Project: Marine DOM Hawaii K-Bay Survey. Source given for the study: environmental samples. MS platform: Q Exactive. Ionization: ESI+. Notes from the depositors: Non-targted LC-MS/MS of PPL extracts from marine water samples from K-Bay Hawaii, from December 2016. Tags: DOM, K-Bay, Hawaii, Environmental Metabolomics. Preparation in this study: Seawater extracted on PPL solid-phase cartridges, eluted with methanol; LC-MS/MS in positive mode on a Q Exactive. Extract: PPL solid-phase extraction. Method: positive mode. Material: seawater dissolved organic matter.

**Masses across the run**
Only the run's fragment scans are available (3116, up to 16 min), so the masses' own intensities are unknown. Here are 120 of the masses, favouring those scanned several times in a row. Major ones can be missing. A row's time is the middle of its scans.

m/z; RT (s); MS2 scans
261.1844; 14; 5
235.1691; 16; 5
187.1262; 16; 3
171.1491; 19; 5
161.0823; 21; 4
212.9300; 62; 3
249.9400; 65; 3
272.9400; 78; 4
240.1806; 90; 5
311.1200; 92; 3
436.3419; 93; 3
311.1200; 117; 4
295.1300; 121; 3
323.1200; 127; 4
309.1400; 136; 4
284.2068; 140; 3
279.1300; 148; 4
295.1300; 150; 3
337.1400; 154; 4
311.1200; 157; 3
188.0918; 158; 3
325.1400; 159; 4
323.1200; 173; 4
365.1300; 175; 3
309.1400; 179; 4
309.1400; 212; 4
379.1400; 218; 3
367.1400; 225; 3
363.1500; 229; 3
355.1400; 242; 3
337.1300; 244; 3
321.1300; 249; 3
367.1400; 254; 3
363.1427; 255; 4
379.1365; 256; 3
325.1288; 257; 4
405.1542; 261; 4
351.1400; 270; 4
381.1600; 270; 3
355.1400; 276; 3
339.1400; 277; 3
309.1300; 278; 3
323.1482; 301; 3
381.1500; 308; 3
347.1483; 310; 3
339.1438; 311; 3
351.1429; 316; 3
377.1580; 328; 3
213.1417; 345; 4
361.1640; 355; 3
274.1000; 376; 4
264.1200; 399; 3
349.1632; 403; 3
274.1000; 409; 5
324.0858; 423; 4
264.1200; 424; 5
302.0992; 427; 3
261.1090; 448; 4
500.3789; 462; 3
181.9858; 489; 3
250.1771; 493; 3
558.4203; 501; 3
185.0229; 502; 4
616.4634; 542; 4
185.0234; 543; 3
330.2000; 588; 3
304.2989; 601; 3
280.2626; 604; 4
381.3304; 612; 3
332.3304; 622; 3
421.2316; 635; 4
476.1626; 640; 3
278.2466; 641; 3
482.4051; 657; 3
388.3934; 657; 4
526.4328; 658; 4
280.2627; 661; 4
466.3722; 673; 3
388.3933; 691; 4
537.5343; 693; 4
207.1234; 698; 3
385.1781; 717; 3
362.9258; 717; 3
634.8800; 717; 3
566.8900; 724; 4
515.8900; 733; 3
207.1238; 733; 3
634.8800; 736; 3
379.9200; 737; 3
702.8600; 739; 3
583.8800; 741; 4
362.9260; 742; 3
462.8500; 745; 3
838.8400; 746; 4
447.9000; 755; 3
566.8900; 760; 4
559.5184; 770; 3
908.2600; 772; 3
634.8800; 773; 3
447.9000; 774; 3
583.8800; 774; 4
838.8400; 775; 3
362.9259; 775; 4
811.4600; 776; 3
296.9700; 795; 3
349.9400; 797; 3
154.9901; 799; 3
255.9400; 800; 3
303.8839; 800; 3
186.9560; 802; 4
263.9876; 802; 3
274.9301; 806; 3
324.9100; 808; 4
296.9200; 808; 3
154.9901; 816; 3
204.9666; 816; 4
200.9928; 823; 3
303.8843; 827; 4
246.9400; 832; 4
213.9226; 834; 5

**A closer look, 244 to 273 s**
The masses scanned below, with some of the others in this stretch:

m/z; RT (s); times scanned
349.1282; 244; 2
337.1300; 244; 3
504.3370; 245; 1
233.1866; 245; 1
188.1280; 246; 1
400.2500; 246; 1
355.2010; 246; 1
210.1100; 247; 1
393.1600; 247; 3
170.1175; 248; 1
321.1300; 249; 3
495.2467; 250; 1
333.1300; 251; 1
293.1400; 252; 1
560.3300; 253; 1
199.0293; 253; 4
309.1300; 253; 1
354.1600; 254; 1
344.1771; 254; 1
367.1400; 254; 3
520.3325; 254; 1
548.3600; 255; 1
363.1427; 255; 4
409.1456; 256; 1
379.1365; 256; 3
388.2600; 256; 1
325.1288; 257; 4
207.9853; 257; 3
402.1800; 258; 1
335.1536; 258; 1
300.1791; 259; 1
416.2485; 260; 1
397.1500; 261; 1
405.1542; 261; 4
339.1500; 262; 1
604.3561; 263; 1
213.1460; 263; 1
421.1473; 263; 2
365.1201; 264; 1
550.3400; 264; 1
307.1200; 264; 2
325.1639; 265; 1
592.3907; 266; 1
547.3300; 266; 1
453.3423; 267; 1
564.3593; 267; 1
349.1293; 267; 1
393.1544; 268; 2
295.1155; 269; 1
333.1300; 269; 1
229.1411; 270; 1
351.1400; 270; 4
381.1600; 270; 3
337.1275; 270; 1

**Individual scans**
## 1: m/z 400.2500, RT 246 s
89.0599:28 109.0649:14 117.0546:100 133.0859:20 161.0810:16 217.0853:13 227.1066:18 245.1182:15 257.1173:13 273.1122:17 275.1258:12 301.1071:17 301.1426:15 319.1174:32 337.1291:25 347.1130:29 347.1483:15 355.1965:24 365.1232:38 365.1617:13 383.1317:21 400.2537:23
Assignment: By mass alone: 133.0859 C6H13O3+, 117.0546 C5H9O3+, 109.0649 C7H9O+, 89.0599 C4H9O2+. Possible markers: 133.0859 (polyethylene glycol unit), 89.0599 (polyethylene glycol unit).

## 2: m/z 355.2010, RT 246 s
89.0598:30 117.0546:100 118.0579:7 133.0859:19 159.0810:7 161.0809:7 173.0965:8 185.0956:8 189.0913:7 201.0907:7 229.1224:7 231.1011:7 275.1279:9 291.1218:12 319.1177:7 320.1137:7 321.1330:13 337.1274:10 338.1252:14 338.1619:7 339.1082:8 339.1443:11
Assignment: Composition C21H27N2O3+; not identified further.
Fragment ions: 231.1011 = C14H15O3+ | 229.1224 = C15H17O2+ | 201.0907 = C13H13O2+ | 189.0913 = C12H13O2+ | 185.0956 = C13H13O+ | 173.0965 = C12H13O+ | 159.0810 = C11H11O+ | 117.0546 = C5H9O3+

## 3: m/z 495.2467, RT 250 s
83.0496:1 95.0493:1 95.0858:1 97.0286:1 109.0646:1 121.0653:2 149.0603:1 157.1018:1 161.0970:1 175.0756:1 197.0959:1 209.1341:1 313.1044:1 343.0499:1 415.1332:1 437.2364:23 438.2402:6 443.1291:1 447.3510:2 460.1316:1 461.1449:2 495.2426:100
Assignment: By mass alone: 121.0653 C8H9O+, 95.0493 C6H7O+.

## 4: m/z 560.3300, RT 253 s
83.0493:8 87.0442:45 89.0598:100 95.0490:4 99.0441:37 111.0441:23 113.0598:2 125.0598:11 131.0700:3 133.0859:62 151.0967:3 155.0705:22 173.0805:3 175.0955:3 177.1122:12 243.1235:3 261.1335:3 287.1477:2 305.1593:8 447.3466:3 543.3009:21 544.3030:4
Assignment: Likely formula C24H46O13 ([M+NH4]+, ion C24H50NO13+).
Fragment ions: 543.3009 = C24H47O13+ | 305.1593 = C14H25O7+ | 177.1122 = C8H17O4+ | 155.0705 = C8H11O3+ | 133.0859 = C6H13O3+ | 125.0598 = C7H9O2+ | 111.0441 = C6H7O2+ | 99.0441 = C5H7O2+ | 95.0490 = C6H7O+ | 89.0598 = C4H9O2+ | 87.0442 = C4H7O2+ | 83.0493 = C5H7O+

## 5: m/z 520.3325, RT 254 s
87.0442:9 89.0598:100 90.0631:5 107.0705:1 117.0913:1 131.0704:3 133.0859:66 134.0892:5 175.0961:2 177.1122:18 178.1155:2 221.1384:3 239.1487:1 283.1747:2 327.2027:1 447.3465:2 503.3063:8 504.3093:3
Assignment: Neutral formula C22H46O12 ([M+NH4]+); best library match undecaethylene glycol, SMILES OCCOCCOCCOCCOCCOCCOCCOCCOCCOCCOCCO. Compound class: Organic oxygen compounds > Organooxygen compounds.
Fragment ions: 503.3063 = C22H47O12+ | 221.1384 = C10H21O5+ (*CCOCCOCCOCCOCCO) | 177.1122 = C8H17O4+ (*CCOCCOCCOCCO) | 175.0961 = C8H15O4+ | 133.0859 = C6H13O3+ (*CCOCCOCCO) | 131.0704 = C6H11O3+ | 89.0598 = C4H9O2+ (*CCOCCO) | 87.0442 = C4H7O2+

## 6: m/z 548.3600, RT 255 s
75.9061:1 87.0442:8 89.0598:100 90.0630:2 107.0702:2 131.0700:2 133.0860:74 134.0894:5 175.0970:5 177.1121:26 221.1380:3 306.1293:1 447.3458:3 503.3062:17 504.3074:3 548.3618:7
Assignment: Likely formula C24H50O12 ([M+NH4]+, ion C24H54NO12+). Likely class: Organooxygen compounds.
Candidates for C24H50O12 [M+NH4]+, with the chance of each: 13% CCOCCOCCOCCOCCOCCOCCOCCOCCOCCOCCOCCO (in silico) | 87% other
Fragment ions: 548.3618 = C24H54NO12+ precursor | 503.3062 = C22H47O12+ | 177.1121 = C8H17O4+ | 175.0970 = C8H15O4+ | 133.0860 = C6H13O3+ | 89.0598 = C4H9O2+ | 87.0442 = C4H7O2+

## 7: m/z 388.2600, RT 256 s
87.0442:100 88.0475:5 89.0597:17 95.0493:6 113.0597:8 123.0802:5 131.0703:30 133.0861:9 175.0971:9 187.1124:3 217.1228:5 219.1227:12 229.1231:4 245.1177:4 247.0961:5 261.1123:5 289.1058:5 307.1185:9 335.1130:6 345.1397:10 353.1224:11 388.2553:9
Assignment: By mass alone: 133.0861 C6H13O3+, 131.0703 C6H11O3+, 113.0597 C6H9O2+, 95.0493 C6H7O+, 89.0597 C4H9O2+, 87.0442 C4H7O2+. Possible markers: 89.0597 (polyethylene glycol unit).

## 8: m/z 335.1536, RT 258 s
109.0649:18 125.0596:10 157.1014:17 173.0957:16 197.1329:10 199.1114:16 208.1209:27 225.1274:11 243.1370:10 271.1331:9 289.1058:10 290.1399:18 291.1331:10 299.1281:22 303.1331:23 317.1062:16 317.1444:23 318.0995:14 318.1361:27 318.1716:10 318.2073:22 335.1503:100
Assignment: Precursor loses H2O to 317.1444. By mass alone: 157.1014 C12H13+, 109.0649 C7H9O+.

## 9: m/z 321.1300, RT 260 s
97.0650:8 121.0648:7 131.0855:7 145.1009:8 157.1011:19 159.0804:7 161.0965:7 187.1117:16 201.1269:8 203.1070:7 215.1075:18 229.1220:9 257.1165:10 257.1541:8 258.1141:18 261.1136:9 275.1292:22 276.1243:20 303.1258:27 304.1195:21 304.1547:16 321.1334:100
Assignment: By mass alone: 157.1011 C12H13+, 145.1009 C11H13+, 131.0855 C10H11+, 121.0648 C8H9O+, 97.0650 C6H9O+.

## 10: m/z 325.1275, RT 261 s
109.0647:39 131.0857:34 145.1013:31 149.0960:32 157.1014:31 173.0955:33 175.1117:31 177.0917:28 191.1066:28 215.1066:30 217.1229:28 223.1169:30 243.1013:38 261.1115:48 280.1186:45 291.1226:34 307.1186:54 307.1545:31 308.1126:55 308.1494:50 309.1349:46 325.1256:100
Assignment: Probably not a sample metabolite as such: calcium adduct ion, CaC13H26O5Na+.

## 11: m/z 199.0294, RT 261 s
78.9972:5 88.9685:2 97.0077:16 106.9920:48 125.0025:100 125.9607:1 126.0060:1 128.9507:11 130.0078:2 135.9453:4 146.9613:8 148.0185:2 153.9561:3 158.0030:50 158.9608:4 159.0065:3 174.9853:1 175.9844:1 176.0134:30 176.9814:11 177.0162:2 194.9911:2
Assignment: Reads as inorganic or metal-containing ion. This scan alone may not settle the call.

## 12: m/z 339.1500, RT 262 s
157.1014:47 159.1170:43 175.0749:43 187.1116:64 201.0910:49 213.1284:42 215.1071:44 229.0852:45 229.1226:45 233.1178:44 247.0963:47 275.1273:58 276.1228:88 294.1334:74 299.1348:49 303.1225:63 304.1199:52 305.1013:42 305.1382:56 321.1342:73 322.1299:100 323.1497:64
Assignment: By mass alone: 159.1170 C12H15+, 157.1014 C12H13+.

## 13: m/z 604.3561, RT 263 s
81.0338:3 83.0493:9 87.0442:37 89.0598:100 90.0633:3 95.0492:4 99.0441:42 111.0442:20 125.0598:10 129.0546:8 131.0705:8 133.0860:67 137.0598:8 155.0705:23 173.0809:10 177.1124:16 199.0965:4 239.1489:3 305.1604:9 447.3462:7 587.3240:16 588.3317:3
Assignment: Likely formula C26H50O14 ([M+NH4]+, ion C26H54NO14+).
Fragment ions: 305.1604 = C14H25O7+ | 199.0965 = C10H15O4+ | 177.1124 = C8H17O4+ | 173.0809 = C8H13O4+ | 155.0705 = C8H11O3+ | 137.0598 = C8H9O2+ | 133.0860 = C6H13O3+ | 131.0705 = C6H11O3+ | 129.0546 = C6H9O3+ | 125.0598 = C7H9O2+ | 111.0442 = C6H7O2+ | 99.0441 = C5H7O2+ | 89.0598 = C4H9O2+ | 87.0442 = C4H7O2+ | 83.0493 = C5H7O+

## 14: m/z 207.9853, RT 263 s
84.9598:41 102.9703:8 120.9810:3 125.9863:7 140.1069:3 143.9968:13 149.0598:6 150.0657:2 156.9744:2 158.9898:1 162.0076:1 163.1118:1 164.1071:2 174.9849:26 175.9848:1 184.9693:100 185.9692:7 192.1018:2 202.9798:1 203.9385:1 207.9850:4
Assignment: Reads as inorganic or metal-containing ion.

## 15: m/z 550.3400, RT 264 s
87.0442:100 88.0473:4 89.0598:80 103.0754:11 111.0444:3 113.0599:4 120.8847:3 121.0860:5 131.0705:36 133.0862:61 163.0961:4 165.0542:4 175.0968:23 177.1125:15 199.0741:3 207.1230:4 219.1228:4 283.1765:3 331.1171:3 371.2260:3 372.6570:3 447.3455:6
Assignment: Likely formula C23H48O13 ([M+NH4]+, ion C23H52NO13+).
Fragment ions: 177.1125 = C8H17O4+ | 175.0968 = C8H15O4+ | 163.0961 = C7H15O4+ | 133.0862 = C6H13O3+ | 131.0705 = C6H11O3+ | 121.0860 = C5H13O3+ | 113.0599 = C6H9O2+ | 103.0754 = C5H11O2+ | 89.0598 = C4H9O2+ | 87.0442 = C4H7O2+

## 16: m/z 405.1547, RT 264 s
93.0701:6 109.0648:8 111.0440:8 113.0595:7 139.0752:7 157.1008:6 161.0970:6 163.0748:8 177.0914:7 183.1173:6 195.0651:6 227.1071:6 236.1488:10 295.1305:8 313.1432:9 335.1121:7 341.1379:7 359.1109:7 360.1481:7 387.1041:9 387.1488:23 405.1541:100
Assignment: Ion formula probably C21H25O8+. This scan alone may not settle the call.
Fragment ions: 405.1541 = C21H25O8+ precursor | 359.1109 = C19H19O7+ | 341.1379 = C20H21O5+ | 335.1121 = C17H19O7+ | 313.1432 = C19H21O4+ | 227.1071 = C15H15O2+ | 195.0651 = C10H11O4+ | 183.1173 = C14H15+ | 177.0914 = C11H13O2+ | 163.0748 = C10H11O2+ | 161.0970 = C11H13O+ | 157.1008 = C12H13+ | 139.0752 = C8H11O2+ | 113.0595 = C6H9O2+ | 111.0440 = C6H7O2+ | 109.0648 = C7H9O+ | 93.0701 = C7H9+

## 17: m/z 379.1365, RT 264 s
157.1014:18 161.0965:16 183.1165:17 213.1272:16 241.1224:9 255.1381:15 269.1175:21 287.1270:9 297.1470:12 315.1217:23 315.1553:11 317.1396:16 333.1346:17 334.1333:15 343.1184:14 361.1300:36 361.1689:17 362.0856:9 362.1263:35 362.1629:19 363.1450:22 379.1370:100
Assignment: Ion formula probably C19H23O8+. This scan alone may not settle the call.
Fragment ions: 379.1370 = C19H23O8+ precursor | 361.1300 = C19H21O7+ | 343.1184 = C19H19O6+ | 333.1346 = C18H21O6+ | 317.1396 = C18H21O5+ | 315.1217 = C18H19O5+ | 287.1270 = C17H19O4+ | 269.1175 = C17H17O3+ | 255.1381 = C17H19O2+ | 241.1224 = C16H17O2+ | 213.1272 = C15H17O+ | 183.1165 = C14H15+ | 161.0965 = C11H13O+ | 157.1014 = C12H13+

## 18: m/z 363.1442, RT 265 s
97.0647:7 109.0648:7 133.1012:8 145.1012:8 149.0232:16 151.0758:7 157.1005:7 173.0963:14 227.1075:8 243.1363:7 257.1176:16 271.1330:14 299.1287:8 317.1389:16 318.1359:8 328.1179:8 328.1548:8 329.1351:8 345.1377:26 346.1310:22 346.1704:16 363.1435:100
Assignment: Likely formula C19H22O7 ([M+H]+, ion C19H23O7+).
Fragment ions: 363.1435 = C19H23O7+ precursor | 317.1389 = C18H21O5+ | 299.1287 = C18H19O4+ | 271.1330 = C17H19O3+ | 257.1176 = C16H17O3+ | 227.1075 = C15H15O2+ | 173.0963 = C12H13O+ | 157.1005 = C12H13+ | 151.0758 = C9H11O2+ | 149.0232 = C8H5O3+ | 145.1012 = C11H13+ | 133.1012 = C10H13+ | 109.0648 = C7H9O+ | 97.0647 = C6H9O+

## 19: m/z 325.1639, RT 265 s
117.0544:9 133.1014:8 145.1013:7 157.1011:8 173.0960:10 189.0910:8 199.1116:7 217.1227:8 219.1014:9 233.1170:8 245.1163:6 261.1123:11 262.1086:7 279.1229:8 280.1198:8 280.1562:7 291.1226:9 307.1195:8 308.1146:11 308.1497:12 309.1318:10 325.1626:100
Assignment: Precursor loses C2H6O to 279.1229, C6H12O6 to 145.1013. By mass alone: 157.1011 C12H13+, 145.1013 C11H13+, 133.1014 C10H13+, 117.0544 C5H9O3+.

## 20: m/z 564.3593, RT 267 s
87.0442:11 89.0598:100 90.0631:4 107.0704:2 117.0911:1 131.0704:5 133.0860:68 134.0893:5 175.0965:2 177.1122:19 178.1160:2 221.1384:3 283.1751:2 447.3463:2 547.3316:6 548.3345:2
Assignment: Level 2: dodecaethylene glycol | C24H50O13 | [M+NH4]+ | OCCOCCOCCOCCOCCOCCOCCOCCOCCOCCOCCOCCO. Belongs to Organic oxygen compounds > Organooxygen compounds.
Fragment ions: 547.3316 = C24H51O13+ | 221.1384 = C10H21O5+ (*CCOCCOCCOCCOCCO) | 177.1122 = C8H17O4+ (*CCOCCOCCOCCO) | 175.0965 = C8H15O4+ | 133.0860 = C6H13O3+ (*CCOCCOCCO) | 131.0704 = C6H11O3+ | 117.0911 = C6H13O2+ | 89.0598 = C4H9O2+ (*CCOCCO) | 87.0442 = C4H7O2+

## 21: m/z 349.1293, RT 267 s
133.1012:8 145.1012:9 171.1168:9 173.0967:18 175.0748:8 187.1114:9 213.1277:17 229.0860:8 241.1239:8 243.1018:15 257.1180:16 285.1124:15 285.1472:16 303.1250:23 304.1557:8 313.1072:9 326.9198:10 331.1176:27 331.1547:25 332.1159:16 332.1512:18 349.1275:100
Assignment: Ion formula probably C18H21O7+. This scan alone may not settle the call.
Fragment ions: 349.1275 = C18H21O7+ precursor | 331.1176 = C18H19O6+ | 313.1072 = C18H17O5+ | 285.1124 = C17H17O4+ | 257.1180 = C16H17O3+ | 243.1018 = C15H15O3+ | 229.0860 = C14H13O3+ | 213.1277 = C15H17O+ | 187.1114 = C13H15O+ | 175.0748 = C11H11O2+ | 173.0967 = C12H13O+ | 171.1168 = C13H15+ | 145.1012 = C11H13+ | 133.1012 = C10H13+

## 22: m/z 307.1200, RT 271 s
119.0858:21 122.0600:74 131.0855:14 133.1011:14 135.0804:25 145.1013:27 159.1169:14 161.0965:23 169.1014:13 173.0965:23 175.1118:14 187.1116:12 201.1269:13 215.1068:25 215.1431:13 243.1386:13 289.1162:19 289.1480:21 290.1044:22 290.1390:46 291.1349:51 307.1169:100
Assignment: By mass alone: 169.1014 C13H13+, 159.1169 C12H15+, 145.1013 C11H13+, 133.1011 C10H13+, 131.0855 C10H11+, 119.0858 C9H11+.

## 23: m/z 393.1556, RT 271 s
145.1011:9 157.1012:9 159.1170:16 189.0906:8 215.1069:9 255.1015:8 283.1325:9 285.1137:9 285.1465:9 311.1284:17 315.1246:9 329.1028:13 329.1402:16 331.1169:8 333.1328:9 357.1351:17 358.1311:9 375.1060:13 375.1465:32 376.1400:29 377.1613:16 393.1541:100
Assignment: Ion formula probably C20H25O8+. This scan alone may not settle the call.
Fragment ions: 393.1541 = C20H25O8+ precursor | 357.1351 = C20H21O6+ | 333.1328 = C18H21O6+ | 331.1169 = C18H19O6+ | 329.1028 = C18H17O6+ | 311.1284 = C19H19O4+ | 283.1325 = C18H19O3+ | 255.1015 = C16H15O3+ | 215.1069 = C14H15O2+ | 189.0906 = C12H13O2+ | 159.1170 = C12H15+ | 157.1012 = C12H13+ | 145.1011 = C11H13+

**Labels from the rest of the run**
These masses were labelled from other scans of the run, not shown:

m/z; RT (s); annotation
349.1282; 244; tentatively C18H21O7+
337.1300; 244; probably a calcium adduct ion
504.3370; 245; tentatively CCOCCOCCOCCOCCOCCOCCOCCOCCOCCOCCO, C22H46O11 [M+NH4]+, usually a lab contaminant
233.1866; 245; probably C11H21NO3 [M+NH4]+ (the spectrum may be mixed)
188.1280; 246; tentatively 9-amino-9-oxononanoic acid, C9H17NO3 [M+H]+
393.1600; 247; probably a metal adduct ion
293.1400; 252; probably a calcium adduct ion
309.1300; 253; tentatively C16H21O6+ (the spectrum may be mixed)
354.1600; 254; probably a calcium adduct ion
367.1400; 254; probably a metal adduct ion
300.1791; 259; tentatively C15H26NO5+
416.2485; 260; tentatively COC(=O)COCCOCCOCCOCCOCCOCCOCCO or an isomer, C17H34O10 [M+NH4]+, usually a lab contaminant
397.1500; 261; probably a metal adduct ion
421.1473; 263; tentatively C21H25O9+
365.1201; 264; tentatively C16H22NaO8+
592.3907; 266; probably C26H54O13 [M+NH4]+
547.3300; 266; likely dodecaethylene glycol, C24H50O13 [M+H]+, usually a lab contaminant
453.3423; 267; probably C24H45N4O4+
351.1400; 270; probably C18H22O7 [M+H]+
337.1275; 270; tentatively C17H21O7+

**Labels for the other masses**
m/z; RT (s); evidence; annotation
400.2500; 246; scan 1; unassigned
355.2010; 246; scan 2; C21H27N2O3+
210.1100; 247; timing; probably [M+Na]+ of the molecule that gives 188.1280 (tentatively 9-amino-9-oxononanoic acid)
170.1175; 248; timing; probably [M+H-H2O]+ of the molecule that gives 188.1280 (tentatively 9-amino-9-oxononanoic acid)
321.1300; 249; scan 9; unassigned
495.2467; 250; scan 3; unassigned
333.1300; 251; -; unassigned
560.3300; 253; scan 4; probably C24H46O13 [M+NH4]+
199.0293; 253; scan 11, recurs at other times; probably an inorganic or metal-containing ion (perhaps background, or a peak's tail)
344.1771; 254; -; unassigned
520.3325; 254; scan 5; putatively undecaethylene glycol, C22H46O12 [M+NH4]+, usually a lab contaminant
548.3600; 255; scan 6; probably C24H50O12 [M+NH4]+
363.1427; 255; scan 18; probably C19H22O7 [M+H]+
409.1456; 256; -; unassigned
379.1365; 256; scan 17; tentatively C19H23O8+
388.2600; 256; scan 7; unassigned
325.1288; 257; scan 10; probably a calcium adduct ion
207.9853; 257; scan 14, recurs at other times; probably an inorganic or metal-containing ion (perhaps background, or a peak's tail)
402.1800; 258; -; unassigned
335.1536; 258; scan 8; unassigned
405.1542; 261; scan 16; tentatively C21H25O8+
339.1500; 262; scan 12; unassigned
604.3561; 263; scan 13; probably C26H50O14 [M+NH4]+
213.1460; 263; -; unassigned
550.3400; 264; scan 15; probably C23H48O13 [M+NH4]+
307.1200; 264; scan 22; unassigned
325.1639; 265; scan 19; unassigned
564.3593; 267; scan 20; putatively dodecaethylene glycol, C24H50O13 [M+NH4]+, usually a lab contaminant
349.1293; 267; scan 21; tentatively C18H21O7+
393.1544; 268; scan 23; tentatively C20H25O8+
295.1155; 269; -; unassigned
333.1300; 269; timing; probably [M+H-H2O]+ of the molecule that gives 351.1400 (C18H22O7)
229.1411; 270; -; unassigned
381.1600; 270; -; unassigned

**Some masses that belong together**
- At 246 s, 3 masses probably come from one molecule, tentatively 9-amino-9-oxononanoic acid (C9H17NO3): 188.1280 [M+H]+, 210.1100 [M+Na]+ and 170.1175 [M+H-H2O]+.
- At 270 s, 2 masses probably come from one molecule, C18H22O7: 351.1400 [M+H]+ and 333.1300 [M+H-H2O]+.